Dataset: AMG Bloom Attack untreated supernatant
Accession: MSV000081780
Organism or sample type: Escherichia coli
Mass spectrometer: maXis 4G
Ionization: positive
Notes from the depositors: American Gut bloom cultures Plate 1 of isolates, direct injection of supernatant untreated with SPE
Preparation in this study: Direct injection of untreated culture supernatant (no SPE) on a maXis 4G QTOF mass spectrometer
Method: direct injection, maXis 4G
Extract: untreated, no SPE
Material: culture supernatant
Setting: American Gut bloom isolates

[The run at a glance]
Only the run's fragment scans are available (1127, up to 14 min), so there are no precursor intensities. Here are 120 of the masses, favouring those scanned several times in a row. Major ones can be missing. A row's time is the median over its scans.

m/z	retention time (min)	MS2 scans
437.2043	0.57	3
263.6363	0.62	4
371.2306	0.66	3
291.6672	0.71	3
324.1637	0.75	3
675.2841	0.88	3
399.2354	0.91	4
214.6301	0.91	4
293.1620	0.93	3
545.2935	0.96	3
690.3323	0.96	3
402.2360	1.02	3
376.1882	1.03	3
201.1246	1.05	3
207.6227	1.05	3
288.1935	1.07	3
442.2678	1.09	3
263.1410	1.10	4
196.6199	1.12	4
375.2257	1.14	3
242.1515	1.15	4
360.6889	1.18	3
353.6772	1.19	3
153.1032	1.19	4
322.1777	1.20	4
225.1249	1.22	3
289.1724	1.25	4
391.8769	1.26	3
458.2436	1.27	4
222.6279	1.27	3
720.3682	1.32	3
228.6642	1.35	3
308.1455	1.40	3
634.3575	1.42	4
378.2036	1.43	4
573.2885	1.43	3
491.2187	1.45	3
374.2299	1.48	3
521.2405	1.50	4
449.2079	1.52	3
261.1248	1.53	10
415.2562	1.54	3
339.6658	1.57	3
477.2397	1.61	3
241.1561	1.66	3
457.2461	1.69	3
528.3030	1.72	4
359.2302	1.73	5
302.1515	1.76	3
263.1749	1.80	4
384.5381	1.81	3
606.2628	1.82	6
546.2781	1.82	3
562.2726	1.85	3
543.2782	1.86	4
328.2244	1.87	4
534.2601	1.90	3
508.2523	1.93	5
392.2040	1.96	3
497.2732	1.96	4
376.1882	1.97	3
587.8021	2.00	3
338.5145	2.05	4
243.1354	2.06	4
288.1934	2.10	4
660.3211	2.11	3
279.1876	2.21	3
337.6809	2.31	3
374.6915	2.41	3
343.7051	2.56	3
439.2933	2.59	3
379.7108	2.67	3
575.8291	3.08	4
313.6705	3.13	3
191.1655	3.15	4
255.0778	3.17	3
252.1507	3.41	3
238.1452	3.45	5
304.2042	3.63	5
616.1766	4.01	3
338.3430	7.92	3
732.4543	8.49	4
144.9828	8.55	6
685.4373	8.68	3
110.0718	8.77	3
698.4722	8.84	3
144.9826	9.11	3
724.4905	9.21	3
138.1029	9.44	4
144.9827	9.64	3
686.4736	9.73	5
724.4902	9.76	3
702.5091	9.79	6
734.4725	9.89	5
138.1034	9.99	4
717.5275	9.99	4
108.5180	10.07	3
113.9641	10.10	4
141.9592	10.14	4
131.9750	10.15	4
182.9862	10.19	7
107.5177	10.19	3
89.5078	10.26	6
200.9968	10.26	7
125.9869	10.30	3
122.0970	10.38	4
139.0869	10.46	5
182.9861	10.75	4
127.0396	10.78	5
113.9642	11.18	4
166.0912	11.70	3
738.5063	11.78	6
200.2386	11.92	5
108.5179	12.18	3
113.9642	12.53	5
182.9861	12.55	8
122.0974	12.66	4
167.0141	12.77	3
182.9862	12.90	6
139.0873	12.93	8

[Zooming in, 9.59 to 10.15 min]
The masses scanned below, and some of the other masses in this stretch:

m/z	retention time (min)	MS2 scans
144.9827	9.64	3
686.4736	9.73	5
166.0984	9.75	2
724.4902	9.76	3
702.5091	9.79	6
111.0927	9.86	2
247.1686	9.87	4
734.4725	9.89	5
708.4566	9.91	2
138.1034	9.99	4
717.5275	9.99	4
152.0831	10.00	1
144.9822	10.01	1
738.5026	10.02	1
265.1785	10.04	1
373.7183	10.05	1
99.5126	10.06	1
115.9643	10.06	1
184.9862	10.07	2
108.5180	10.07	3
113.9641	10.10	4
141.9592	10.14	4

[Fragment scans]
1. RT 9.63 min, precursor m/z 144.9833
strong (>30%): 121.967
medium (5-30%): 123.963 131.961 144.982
Reads as inorganic or metal-containing ion.

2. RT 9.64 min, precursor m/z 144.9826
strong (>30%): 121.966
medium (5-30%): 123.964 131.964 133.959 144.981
Reads as inorganic or metal-containing ion.

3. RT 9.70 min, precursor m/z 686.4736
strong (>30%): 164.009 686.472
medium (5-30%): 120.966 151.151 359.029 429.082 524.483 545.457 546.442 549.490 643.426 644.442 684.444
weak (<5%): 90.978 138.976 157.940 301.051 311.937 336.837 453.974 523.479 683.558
Likely formula C35H70NO8P ([M+Na]+, ion C35H70NNaO8P+).
Assigned peaks:
m/z 686.472 precursor
m/z 164.009 C2H8NNaO4P+

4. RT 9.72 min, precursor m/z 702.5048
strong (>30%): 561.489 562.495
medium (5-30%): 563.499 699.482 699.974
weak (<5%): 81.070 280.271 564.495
[M+H]+ of PE 33:2, C38H72NO8P (rule-based lipid annotation). Only the total of carbons and double bonds is known.
Assigned peaks:
m/z 561.489 C36H65O4+
m/z 81.070 C6H9+

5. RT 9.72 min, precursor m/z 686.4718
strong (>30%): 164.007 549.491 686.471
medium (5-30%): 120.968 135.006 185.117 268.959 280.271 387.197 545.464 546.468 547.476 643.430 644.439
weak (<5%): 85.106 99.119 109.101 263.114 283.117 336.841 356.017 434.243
Likely formula C35H70NO8P ([M+Na]+, ion C35H70NNaO8P+). Likely class: Glycerophospholipids.
Assigned peaks:
m/z 686.471 precursor
m/z 643.430 C33H65NaO8P+
m/z 185.117 C10H17O3+
m/z 164.007 C2H8NNaO4P+
m/z 120.968 C2H2O4P+
m/z 109.101 C8H13+

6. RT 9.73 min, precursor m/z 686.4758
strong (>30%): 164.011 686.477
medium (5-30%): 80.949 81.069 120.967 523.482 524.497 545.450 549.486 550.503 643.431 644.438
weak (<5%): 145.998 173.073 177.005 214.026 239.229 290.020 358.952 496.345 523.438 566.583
Likely the lipid PE 30:0 (C35H70NO8P, [M+Na]+). A better scan would help confirm this.
Assigned peaks:
m/z 686.477 precursor
m/z 643.431 C33H65NaO8P+
m/z 549.486 C33H66NaO4+
m/z 145.998 C2H6NNaO3P+
m/z 81.069 C6H9+

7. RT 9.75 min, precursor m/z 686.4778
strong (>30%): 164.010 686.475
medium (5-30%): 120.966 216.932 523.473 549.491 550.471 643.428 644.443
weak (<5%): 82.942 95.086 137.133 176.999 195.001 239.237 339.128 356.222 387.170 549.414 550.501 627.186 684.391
Likely formula C35H70NO8P ([M+Na]+, ion C35H70NNaO8P+).
Assigned peaks:
m/z 686.475 precursor
m/z 643.428 C33H65NaO8P+
m/z 356.222 C22H30NO3+
m/z 239.237 C16H31O+
m/z 137.133 C10H17+
m/z 95.086 C7H11+

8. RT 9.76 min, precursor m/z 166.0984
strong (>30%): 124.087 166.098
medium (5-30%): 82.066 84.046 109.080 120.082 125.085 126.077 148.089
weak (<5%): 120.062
Likely formula C8H11N3O ([M+H]+, ion C8H12N3O+). A better scan would help confirm this.
Assigned peaks:
m/z 166.098 precursor
m/z 124.087 C6H10N3+
m/z 82.066 C5H8N+
Ranked candidates for C8H11N3O [M+H]+:
N-(2,5-dimethylpyrimidin-4-yl)acetamide, CC(=O)Nc1nc(C)ncc1C (in silico): 0.08
CC(=O)Nc1cnc(C)nc1C (in silico): 0.04
CC(=O)Nc1nc(C)cnc1C (in silico): 0.03
something else: 0.85

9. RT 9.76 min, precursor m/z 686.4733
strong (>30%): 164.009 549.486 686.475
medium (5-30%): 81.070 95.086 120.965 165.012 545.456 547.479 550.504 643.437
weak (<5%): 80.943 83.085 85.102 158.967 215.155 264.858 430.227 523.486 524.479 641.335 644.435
Likely the lipid PE 30:0 (C35H70NO8P, [M+Na]+).
Assigned peaks:
m/z 549.486 C33H66NaO4+
m/z 545.456 C33H62NaO4+
m/z 164.009 C2H8NNaO4P+
m/z 95.086 C7H11+
m/z 83.085 C6H11+
m/z 81.070 C6H9+

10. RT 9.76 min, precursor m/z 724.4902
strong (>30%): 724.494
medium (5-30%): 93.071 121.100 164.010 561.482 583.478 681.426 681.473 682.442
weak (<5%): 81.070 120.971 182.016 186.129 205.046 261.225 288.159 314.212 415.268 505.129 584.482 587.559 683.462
Comes out with scan 4, and together they fit one molecule, C38H72NO8P, as [M+H]+ there and [M+Na]+ here. The ion is then C38H72NNaO8P+.
Assigned peaks:
m/z 724.494 precursor
m/z 682.442 C35H66NNaO8P+
m/z 314.212 C20H28NO2+
m/z 288.159 C17H22NO3+
m/z 121.100 C9H13+
m/z 93.071 C7H9+
m/z 81.070 C6H9+

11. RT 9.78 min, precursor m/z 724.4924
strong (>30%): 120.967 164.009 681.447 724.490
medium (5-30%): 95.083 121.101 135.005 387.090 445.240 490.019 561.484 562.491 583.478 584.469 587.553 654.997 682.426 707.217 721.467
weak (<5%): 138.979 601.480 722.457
Appears at about the same time as scan 4, and the two masses fit one molecule, C38H72NO8P, as [M+H]+ there and [M+Na]+ here. The ion is then C38H72NNaO8P+.
Assigned peaks:
m/z 724.490 precursor
m/z 681.447 C36H67NaO8P+
m/z 601.480 C36H66NaO5+
m/z 584.469 C37H62NO4+
m/z 164.009 C2H8NNaO4P+
m/z 138.979 C2H4O5P+
m/z 135.005 C5H4NaO3+
m/z 121.101 C9H13+

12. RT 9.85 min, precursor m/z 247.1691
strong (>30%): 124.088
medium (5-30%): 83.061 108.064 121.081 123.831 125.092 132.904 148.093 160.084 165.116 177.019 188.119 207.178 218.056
Ion formula probably C16H23O2+.

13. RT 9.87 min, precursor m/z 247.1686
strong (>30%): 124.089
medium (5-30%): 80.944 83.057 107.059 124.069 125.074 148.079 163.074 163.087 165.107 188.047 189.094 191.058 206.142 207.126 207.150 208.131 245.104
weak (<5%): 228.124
Ion formula probably C12H19N6+. A better scan would help confirm this. Some main peaks are unassigned, so the spectrum may be mixed.

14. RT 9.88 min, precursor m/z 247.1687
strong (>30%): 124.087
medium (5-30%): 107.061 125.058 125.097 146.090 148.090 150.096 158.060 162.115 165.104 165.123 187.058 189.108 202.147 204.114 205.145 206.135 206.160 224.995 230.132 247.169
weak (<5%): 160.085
The ion is C12H19N6+. A better scan would help confirm this.
Assigned peaks:
m/z 247.169 precursor
m/z 205.145 C11H17N4+
m/z 124.087 C6H10N3+
m/z 107.061 C6H7N2+

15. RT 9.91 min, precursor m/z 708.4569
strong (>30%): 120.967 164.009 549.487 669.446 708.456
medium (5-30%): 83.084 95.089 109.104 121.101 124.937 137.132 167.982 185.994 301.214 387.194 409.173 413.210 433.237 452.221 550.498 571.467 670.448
Small ions: 137.132 C10H17+, 121.101 C9H13+.

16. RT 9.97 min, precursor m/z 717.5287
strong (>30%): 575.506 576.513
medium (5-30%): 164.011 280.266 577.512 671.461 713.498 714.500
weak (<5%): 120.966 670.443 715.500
Likely the lipid PE 34:2 (C39H74NO8P, [M+H]+). What was isolated is the M+1 isotope of that ion.

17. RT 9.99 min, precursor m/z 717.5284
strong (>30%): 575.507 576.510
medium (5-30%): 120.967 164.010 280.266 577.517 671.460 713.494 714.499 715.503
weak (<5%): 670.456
Likely the lipid PE 34:2 (C39H74NO8P, [M+H]+). What was isolated is the M+1 isotope of that ion.

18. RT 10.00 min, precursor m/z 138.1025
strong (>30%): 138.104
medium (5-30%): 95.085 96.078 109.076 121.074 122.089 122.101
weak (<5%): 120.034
Likely formula C7H11N3 ([M+H]+, ion C7H12N3+).

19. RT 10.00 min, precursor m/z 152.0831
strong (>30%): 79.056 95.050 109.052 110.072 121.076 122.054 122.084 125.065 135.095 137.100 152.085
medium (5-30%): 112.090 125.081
Losses from the precursor: C2H2O to 110.072. Small ions: 121.076 C7H9N2+.

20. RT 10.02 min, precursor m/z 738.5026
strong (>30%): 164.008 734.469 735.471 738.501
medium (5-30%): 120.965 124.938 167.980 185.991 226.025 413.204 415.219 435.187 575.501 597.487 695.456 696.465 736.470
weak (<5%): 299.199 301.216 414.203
Ion formula probably C39H74NNaO8P+. This ion alone may not settle the call.

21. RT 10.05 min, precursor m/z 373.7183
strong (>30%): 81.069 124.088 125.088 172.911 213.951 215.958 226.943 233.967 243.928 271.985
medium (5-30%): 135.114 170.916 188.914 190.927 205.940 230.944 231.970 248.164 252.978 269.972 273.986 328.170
Not annotated.

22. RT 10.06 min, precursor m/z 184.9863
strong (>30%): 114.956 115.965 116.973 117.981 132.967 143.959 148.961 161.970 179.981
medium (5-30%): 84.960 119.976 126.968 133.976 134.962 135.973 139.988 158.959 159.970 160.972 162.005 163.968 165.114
Reads as inorganic or metal-containing ion.

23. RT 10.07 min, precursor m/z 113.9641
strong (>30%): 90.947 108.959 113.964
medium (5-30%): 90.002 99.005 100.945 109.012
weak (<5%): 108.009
Reads as inorganic or metal-containing ion.

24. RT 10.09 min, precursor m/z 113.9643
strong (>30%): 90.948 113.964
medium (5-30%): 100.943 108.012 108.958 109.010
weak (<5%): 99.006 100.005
Reads as inorganic or metal-containing ion.

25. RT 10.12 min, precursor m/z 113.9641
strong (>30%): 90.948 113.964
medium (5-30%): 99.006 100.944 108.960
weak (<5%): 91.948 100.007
Reads as inorganic or metal-containing ion.

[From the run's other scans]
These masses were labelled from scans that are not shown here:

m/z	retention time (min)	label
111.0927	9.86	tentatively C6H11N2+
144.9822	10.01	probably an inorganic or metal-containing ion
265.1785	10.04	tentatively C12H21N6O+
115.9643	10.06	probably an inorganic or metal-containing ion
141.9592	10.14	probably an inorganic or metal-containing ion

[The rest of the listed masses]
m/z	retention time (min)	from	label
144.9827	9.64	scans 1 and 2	probably an inorganic or metal-containing ion
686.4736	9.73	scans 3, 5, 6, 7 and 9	likely PE 30:0, C35H70NO8P [M+Na]+
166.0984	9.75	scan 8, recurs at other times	probably C8H11N3O [M+H]+ (perhaps background, or a peak's tail)
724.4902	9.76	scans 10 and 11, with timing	probably [M+Na]+ of the molecule that gives 702.5091 (PE 33:2)
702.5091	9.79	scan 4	PE 33:2, C38H72NO8P [M+H]+
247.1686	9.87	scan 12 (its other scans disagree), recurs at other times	tentatively C16H23O2+ (perhaps background, or a peak's tail)
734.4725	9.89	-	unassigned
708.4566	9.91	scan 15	unassigned
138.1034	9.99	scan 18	probably C7H11N3 [M+H]+
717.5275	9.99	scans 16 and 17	perhaps an isotope peak of C39H75NO8P+
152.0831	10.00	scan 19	unassigned
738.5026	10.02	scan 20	tentatively C39H74NNaO8P+
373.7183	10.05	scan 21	unassigned
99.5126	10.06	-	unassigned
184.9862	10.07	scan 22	probably an inorganic or metal-containing ion
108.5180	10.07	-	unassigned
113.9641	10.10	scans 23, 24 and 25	probably an inorganic or metal-containing ion

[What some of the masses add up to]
- At 9.79 min, 2 masses probably come from one molecule, PE 33:2 (C38H72NO8P): 702.5091 [M+H]+ and 724.4902 [M+Na]+.